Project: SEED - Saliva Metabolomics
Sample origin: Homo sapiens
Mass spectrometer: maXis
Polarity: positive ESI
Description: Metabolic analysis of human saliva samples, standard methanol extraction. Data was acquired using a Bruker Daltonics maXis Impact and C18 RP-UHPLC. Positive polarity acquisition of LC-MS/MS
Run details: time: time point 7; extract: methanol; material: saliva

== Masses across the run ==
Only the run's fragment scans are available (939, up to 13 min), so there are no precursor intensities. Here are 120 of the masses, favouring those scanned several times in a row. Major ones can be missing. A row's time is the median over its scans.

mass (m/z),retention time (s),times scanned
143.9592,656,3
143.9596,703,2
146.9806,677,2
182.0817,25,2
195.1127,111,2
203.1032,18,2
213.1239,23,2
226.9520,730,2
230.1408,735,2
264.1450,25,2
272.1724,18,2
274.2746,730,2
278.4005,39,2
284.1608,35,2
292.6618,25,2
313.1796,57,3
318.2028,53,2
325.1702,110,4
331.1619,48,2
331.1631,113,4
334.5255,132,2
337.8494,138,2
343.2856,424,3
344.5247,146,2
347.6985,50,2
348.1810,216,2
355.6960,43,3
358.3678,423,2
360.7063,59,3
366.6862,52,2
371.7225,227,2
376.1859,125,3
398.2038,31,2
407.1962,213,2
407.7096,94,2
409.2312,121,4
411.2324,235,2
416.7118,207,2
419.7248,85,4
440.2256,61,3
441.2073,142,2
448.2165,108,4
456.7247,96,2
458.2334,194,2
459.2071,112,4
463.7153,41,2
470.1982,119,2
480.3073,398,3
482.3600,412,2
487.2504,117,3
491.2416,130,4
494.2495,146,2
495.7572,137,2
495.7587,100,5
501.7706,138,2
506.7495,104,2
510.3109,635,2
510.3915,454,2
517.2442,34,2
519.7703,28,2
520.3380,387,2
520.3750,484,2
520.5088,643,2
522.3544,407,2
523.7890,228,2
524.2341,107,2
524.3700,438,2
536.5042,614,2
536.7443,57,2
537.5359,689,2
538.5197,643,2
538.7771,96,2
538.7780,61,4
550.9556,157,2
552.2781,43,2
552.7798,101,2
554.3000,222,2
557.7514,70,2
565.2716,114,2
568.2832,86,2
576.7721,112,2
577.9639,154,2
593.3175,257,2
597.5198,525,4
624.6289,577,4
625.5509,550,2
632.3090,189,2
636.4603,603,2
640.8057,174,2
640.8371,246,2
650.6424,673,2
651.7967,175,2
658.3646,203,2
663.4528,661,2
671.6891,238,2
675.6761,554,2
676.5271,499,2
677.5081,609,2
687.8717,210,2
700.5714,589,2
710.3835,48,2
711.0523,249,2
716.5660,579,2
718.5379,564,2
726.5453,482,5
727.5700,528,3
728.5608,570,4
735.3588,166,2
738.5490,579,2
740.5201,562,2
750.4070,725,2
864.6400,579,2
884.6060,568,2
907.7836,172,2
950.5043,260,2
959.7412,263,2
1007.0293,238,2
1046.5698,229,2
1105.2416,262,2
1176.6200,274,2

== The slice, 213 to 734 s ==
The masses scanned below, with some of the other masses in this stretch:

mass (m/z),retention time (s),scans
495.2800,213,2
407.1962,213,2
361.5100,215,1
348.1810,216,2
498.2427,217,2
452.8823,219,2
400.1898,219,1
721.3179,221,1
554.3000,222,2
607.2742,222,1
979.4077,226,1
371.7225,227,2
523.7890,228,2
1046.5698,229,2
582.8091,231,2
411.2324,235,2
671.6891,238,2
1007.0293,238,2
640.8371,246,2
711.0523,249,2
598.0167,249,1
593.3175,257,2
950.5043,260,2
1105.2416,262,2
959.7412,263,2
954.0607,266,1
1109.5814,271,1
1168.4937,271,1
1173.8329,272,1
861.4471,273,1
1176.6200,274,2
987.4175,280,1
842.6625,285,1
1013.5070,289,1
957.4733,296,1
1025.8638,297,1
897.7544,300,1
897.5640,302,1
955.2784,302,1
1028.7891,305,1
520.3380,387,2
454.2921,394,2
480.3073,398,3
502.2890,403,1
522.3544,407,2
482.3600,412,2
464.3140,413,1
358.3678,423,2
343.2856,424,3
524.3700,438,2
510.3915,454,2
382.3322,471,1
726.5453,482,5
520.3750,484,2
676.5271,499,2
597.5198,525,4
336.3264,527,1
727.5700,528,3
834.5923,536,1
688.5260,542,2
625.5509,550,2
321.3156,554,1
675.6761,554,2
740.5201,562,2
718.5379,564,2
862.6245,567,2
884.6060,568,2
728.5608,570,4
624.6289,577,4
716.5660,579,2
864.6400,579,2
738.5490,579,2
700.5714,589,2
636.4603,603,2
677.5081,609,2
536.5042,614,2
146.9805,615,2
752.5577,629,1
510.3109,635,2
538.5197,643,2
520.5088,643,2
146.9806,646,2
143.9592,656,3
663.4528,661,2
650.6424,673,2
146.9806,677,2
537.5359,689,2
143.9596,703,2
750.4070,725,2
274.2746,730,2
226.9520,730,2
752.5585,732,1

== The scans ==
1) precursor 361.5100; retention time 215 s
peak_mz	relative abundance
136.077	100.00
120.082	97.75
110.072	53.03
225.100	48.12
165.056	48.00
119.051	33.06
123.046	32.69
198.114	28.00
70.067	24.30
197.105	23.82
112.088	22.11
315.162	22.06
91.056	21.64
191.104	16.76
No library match. No formula scored well. Low-mass fragments fit 120.082 C8H10N+.

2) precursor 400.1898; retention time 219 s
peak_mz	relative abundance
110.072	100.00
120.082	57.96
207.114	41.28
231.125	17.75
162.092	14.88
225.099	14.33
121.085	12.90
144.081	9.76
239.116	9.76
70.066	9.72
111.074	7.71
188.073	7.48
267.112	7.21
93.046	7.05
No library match. Ranked ion formulas (unconfirmed): C18H30N3O5S+, score 0.09. Low-mass fragments fit 144.081 C10H10N+, 120.082 C8H10N+, 70.066 C4H8N+.

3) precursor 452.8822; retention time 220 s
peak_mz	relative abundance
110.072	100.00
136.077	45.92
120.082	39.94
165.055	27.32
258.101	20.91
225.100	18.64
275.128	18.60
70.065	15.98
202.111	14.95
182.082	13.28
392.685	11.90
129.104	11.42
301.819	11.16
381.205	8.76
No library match. No formula scored well. Low-mass fragments fit 70.065 C4H8N+.

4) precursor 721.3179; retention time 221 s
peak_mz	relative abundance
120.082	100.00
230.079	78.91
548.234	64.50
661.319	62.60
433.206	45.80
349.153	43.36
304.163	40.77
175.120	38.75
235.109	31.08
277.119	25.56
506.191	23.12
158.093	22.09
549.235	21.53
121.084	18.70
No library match. No formula scored well. Low-mass fragments fit 120.082 C8H10N+.

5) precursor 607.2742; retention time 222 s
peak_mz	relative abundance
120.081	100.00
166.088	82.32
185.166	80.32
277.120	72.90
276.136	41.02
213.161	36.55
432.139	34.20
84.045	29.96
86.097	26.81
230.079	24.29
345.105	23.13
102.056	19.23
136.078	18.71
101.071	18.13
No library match. No formula scored well. Low-mass fragments fit 166.088 C9H12NO2+, 120.081 C8H10N+, 102.056 C4H8NO2+, 101.071 C4H9N2O+, 86.097 C5H12N+, 84.045 C4H6NO+.

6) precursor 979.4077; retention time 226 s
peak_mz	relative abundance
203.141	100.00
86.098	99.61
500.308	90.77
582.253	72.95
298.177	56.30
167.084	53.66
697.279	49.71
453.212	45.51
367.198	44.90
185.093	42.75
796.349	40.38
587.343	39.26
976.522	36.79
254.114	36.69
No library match. No formula scored well. Low-mass fragments fit 86.098 C5H12N+.

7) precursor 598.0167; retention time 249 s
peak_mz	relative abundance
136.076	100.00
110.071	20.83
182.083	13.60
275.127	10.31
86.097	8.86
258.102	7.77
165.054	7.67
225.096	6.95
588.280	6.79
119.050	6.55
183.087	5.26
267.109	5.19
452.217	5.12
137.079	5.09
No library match. No formula scored well. Low-mass fragments fit 136.076 C8H10NO+, 110.071 C5H8N3+, 86.097 C5H12N+.

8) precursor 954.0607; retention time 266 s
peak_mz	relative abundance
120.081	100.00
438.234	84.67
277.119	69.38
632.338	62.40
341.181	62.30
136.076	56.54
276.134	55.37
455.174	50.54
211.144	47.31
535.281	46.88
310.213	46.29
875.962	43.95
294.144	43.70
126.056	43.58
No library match. No formula scored well. Low-mass fragments fit 136.076 C8H10NO+, 126.056 C6H8NO2+, 120.081 C8H10N+.

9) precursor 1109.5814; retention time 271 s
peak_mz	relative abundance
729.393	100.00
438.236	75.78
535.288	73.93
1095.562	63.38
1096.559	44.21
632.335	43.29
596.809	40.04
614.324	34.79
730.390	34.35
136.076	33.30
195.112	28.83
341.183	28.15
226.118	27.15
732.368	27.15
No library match. No formula scored well.

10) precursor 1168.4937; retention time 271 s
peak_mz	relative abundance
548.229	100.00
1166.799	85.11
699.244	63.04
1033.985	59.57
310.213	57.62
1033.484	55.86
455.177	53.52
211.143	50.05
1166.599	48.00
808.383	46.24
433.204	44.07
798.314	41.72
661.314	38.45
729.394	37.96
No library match. No formula scored well.

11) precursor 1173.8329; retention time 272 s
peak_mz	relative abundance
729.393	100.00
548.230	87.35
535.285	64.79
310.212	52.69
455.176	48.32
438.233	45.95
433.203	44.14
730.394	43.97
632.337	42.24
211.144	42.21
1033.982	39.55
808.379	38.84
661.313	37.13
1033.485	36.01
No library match. No formula scored well.

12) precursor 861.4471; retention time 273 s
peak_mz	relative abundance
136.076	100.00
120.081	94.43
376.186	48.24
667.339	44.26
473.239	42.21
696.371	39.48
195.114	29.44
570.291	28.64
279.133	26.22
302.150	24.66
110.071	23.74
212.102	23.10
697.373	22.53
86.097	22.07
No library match. No formula scored well. Low-mass fragments fit 120.081 C8H10N+, 86.097 C5H12N+.

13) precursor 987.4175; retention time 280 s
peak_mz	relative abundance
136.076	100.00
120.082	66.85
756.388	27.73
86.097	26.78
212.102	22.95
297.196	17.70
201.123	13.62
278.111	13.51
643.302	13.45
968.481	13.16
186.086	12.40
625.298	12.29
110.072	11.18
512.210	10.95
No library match. No formula scored well. Low-mass fragments fit 120.082 C8H10N+, 86.097 C5H12N+.

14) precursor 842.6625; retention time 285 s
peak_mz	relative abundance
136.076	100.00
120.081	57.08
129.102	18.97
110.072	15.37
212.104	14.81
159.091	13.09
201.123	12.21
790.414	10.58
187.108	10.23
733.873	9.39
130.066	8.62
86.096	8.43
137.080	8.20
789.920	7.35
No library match. No formula scored well. Low-mass fragments fit 130.066 C9H8N+, 120.081 C8H10N+, 86.096 C5H12N+.

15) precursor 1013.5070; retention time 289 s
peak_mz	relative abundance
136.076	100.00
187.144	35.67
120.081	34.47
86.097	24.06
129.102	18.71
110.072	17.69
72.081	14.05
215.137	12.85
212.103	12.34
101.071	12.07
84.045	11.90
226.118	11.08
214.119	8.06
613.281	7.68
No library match. No formula scored well. Low-mass fragments fit 120.081 C8H10N+, 101.071 C4H9N2O+, 86.097 C5H12N+, 84.045 C4H6NO+, 72.081 C4H10N+.

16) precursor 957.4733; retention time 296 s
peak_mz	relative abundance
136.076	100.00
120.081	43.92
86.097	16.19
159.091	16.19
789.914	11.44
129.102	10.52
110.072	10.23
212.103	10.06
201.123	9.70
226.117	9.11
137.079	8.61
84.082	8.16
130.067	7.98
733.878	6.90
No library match. No formula scored well. Low-mass fragments fit 120.081 C8H10N+, 86.097 C5H12N+, 84.082 C5H10N+.

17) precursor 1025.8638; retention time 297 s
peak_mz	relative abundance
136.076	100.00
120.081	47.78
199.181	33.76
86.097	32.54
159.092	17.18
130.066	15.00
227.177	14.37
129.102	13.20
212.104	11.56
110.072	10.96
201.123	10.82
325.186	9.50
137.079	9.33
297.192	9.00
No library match. No formula scored well. Low-mass fragments fit 159.092 C10H11N2+, 130.066 C9H8N+, 120.081 C8H10N+, 86.097 C5H12N+.

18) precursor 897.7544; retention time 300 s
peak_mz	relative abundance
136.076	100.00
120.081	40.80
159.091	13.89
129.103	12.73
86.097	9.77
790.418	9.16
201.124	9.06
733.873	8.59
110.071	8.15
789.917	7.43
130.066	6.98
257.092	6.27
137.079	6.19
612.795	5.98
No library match. No formula scored well. Low-mass fragments fit 159.091 C10H11N2+, 130.066 C9H8N+, 129.103 C6H13N2O+, 120.081 C8H10N+, 110.071 C5H8N3+, 86.097 C5H12N+.

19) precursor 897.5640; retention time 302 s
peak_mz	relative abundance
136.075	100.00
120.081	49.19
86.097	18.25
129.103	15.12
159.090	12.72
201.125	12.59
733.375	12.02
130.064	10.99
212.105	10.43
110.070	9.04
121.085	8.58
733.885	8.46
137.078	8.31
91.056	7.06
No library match. No formula scored well. Low-mass fragments fit 129.103 C6H13N2O+, 120.081 C8H10N+, 86.097 C5H12N+.

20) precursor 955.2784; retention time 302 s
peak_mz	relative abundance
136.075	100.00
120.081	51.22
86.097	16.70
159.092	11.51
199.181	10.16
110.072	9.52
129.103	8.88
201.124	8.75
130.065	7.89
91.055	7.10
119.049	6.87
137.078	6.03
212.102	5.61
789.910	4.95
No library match. No formula scored well. Low-mass fragments fit 159.092 C10H11N2+, 130.065 C9H8N+, 129.103 C6H13N2O+, 120.081 C8H10N+, 91.055 C7H7+, 86.097 C5H12N+.

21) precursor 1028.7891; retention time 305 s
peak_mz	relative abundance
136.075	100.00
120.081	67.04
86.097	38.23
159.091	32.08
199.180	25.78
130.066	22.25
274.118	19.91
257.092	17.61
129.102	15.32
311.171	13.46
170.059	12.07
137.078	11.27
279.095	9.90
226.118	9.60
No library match. No formula scored well. Low-mass fragments fit 130.066 C9H8N+, 120.081 C8H10N+, 86.097 C5H12N+.

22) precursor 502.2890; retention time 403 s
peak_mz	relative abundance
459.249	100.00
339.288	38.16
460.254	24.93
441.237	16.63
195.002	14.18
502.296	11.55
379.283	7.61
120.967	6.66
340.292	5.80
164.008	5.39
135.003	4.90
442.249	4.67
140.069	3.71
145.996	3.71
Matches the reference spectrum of LPE 18:1: C23H46NO7P, ion [M+Na]+. Compound class: lysophosphatidylethanolamine.
Peak assignments: 164.008 = C2H8NNaO4P+; 195.002 = C3H9NaO6P+; 379.283 = C21H40NaO4+ loss of C2H6NO3P; 441.237 = C21H39NaO6P+ loss of C2H7NO; 459.249 = C21H41NaO7P+ loss of C2H5N; 502.296 = precursor

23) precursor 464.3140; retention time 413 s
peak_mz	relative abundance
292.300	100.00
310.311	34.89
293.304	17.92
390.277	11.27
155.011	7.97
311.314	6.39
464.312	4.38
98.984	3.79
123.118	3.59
Likely formula C23H46NO6P ([M+H]+, ion C23H47NO6P+). Class: Glycerophospholipids.
Structure candidates for C23H46NO6P [M+H]+, most likely first: CCCCCC=CCC=CCCCCCCCCNCCOP(=O)(O)OCC(O)CO (in silico) 0.14; none of these 0.86
Peak assignments: 155.011 = C3H8O5P+; 292.300 = C20H38N+ loss of C3H9O6P; 310.311 = C20H40NO+ loss of C3H7O5P; 390.277 = C20H41NO4P+ loss of C3H6O2; 464.312 = precursor

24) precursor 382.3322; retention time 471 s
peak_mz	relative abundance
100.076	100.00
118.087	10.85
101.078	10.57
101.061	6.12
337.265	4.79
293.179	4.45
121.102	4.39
A weak lead: FA 18:1 amide of valine, C23H43NO3, [M+H]+.
Peak assignments: 100.076 = C5H10NO+; 101.061 = C5H9O2+; 118.087 = C5H12NO2+; 121.102 = C9H13+

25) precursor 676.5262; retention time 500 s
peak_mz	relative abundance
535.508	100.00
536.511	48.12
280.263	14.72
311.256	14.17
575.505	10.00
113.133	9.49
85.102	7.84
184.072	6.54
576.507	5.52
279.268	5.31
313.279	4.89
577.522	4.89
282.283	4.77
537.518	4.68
Composition C37H75NO7P+; not identified further. Class: Glycerophospholipids.
Peak assignments: 85.102 = C6H13+; 113.133 = C8H17+; 279.268 = C19H35O+; 280.263 = C18H34NO+; 535.508 = C35H67O3+ loss of C2H8NO4P; 575.505 = C37H67O4+; 577.522 = C37H69O4+

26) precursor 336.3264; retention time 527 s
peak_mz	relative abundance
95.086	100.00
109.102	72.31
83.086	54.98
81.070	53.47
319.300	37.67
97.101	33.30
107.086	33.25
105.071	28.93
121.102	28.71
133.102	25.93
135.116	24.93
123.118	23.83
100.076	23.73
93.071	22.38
Likely formula C22H41NO ([M+H]+, ion C22H42NO+).
Peak assignments: 81.070 = C6H9+; 83.086 = C6H11+; 93.071 = C7H9+; 95.086 = C7H11+; 97.101 = C7H13+; 100.076 = C5H10NO+; 105.071 = C8H9+; 107.086 = C8H11+; 109.102 = C8H13+; 121.102 = C9H13+; 123.118 = C9H15+; 133.102 = C10H13+; 319.300 = C22H39O+ loss of NH3

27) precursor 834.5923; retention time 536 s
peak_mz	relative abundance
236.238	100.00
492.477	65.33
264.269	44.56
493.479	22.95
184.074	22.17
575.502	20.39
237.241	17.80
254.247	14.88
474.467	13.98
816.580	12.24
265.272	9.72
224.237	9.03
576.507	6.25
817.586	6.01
Likely formula C44H83NO13 ([M+H]+, ion C44H84NO13+). Class: Sphingolipids.
Peak assignments: 224.237 = C15H30N+; 236.238 = C16H30N+; 254.247 = C16H32NO+; 264.269 = C18H34N+; 474.467 = C32H60NO+; 492.477 = C32H62NO2+; 575.502 = C37H67O4+; 816.580 = C44H82NO12+ loss of H2O

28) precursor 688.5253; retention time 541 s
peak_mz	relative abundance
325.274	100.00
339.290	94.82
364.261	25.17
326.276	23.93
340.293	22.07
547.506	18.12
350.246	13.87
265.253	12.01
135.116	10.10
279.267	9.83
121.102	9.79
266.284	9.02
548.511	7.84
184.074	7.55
Composition C38H75NO7P+; not identified further. Class: Glycerophospholipids.
Peak assignments: 121.102 = C9H13+; 135.116 = C10H15+; 184.074 = C5H15NO4P+; 265.253 = C18H33O+; 266.284 = C18H36N+; 279.267 = C19H35O+; 325.274 = C20H37O3+; 339.290 = C21H39O3+; 350.246 = C17H37NO4P+; 364.261 = C18H39NO4P+; 547.506 = C36H67O3+ loss of C2H8NO4P

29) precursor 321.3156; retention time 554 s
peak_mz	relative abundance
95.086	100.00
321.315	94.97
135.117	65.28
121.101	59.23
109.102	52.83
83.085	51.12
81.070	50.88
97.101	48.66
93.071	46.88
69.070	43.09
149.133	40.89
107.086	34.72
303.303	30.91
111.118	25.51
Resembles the [M+H-H2O]+ spectrum of FA 18:1 (m/z 265.2526); the precursor differs by +C4H8. (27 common, 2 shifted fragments) Ion formula C22H41O+. Likely change: C4H8 more (longer chain).
Peak assignments: 69.070 = C5H9+; 81.070 = C6H9+; 83.085 = C6H11+; 93.071 = C7H9+; 95.086 = C7H11+; 97.101 = C7H13+; 107.086 = C8H11+; 109.102 = C8H13+; 121.101 = C9H13+; 135.117 = C10H15+ loss of C12H26O; 149.133 = C11H17+ loss of C11H24O; 303.303 = C22H39+ loss of H2O; 321.315 = precursor

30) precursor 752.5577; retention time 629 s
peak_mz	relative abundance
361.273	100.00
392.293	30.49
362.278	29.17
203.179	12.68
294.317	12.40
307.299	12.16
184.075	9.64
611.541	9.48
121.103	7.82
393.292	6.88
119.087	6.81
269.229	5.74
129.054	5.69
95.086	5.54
Composition C43H79NO7P+; not identified further. Class: Glycerophospholipids.
Peak assignments: 95.086 = C7H11+; 129.054 = C6H9O3+; 184.075 = C5H15NO4P+; 203.179 = C15H23+; 294.317 = C20H40N+; 307.299 = C21H39O+; 361.273 = C23H37O3+; 392.293 = C20H43NO4P+; 611.541 = C41H71O3+ loss of C2H8NO4P

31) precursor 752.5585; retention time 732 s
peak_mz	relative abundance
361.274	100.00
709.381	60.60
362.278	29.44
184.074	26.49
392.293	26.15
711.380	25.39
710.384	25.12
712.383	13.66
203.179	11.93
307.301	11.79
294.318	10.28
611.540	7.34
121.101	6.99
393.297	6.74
Composition C43H79NO7P+; not identified further. Class: Glycerophospholipids.
Peak assignments: 121.101 = C9H13+; 184.074 = C5H15NO4P+; 203.179 = C15H23+; 307.301 = C21H39O+; 361.274 = C23H37O3+; 392.293 = C20H43NO4P+; 611.540 = C41H71O3+ loss of C2H8NO4P

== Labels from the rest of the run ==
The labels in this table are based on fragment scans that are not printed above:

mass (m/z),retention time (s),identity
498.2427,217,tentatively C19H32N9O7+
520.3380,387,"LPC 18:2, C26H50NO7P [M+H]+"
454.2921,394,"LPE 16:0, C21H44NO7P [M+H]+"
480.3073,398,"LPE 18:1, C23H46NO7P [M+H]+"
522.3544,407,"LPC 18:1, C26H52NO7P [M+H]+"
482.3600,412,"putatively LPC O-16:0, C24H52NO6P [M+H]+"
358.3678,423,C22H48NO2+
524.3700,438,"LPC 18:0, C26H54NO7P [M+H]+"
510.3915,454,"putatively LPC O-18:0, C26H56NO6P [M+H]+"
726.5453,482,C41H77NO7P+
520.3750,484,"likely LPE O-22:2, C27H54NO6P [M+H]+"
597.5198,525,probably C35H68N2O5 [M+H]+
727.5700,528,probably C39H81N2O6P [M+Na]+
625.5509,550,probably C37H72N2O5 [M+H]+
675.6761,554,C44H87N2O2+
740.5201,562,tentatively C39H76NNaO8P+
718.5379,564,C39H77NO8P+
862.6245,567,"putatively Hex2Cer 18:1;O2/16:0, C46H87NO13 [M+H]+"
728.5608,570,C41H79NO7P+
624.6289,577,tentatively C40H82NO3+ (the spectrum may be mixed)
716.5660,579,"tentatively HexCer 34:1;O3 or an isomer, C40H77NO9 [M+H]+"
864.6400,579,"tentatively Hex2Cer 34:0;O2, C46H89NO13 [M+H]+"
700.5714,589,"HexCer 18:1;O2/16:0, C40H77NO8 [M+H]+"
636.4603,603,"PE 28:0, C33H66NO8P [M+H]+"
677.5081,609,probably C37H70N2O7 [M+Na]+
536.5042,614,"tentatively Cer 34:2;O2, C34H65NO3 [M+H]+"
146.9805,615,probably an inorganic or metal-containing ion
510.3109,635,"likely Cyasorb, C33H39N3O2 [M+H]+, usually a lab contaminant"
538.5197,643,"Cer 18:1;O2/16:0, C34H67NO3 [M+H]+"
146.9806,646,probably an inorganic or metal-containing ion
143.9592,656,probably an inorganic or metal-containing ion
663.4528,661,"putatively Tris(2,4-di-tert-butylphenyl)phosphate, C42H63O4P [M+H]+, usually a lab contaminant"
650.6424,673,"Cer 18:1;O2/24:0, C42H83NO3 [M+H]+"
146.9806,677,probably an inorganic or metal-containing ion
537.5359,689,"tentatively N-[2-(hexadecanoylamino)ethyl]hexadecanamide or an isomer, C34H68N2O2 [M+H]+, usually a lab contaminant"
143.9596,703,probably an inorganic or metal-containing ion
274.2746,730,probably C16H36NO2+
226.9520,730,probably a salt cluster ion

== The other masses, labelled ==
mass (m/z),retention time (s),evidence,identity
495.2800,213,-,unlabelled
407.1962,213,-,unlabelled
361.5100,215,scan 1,unlabelled
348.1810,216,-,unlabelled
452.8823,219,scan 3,unlabelled
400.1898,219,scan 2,unlabelled
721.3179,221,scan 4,unlabelled
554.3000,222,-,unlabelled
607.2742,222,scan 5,unlabelled
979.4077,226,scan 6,unlabelled
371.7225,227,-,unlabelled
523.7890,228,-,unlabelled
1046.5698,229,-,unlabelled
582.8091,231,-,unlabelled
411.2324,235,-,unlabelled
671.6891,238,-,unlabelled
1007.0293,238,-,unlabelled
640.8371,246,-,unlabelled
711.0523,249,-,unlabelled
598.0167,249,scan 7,unlabelled
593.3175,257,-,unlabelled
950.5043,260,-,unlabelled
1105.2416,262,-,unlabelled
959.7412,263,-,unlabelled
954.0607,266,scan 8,unlabelled
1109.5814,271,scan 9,unlabelled
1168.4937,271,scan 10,unlabelled
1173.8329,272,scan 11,unlabelled
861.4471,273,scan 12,unlabelled
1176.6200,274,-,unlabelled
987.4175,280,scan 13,unlabelled
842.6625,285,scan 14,unlabelled
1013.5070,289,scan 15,unlabelled
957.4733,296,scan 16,unlabelled
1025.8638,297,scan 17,unlabelled
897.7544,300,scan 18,unlabelled
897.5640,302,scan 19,unlabelled
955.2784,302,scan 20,unlabelled
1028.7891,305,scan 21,unlabelled
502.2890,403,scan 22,"putatively LPE 18:1, C23H46NO7P [M+Na]+"
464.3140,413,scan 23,probably C23H46NO6P [M+H]+
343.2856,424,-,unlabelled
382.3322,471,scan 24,"tentatively FA 18:1 amide of valine, C23H43NO3 [M+H]+"
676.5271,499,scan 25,C37H75NO7P+
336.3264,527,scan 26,probably C22H41NO [M+H]+
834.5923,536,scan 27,probably C44H83NO13 [M+H]+
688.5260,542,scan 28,C38H75NO7P+
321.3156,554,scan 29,C22H41O+
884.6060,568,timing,probably [M+Na]+ of the molecule that gives 862.6245 (putatively Hex2Cer 18:1;O2/16:0)
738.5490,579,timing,probably [M+Na]+ of the molecule that gives 716.5660 (tentatively HexCer 34:1;O3 or an isomer)
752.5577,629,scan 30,C43H79NO7P+
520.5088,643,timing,probably [M+H-H2O]+ of the molecule that gives 538.5197 (Cer 18:1;O2/16:0)
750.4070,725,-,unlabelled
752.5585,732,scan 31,C43H79NO7P+

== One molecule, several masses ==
- At 567 s, 2 masses probably come from one molecule, putatively Hex2Cer 18:1;O2/16:0 (C46H87NO13): 862.6245 [M+H]+ and 884.6060 [M+Na]+.
- At 579 s, 2 masses probably come from one molecule, tentatively HexCer 34:1;O3 or an isomer (C40H77NO9): 716.5660 [M+H]+ and 738.5490 [M+Na]+.
- At 643 s, 2 masses probably come from one molecule, Cer 18:1;O2/16:0 (C34H67NO3): 538.5197 [M+H]+ and 520.5088 [M+H-H2O]+.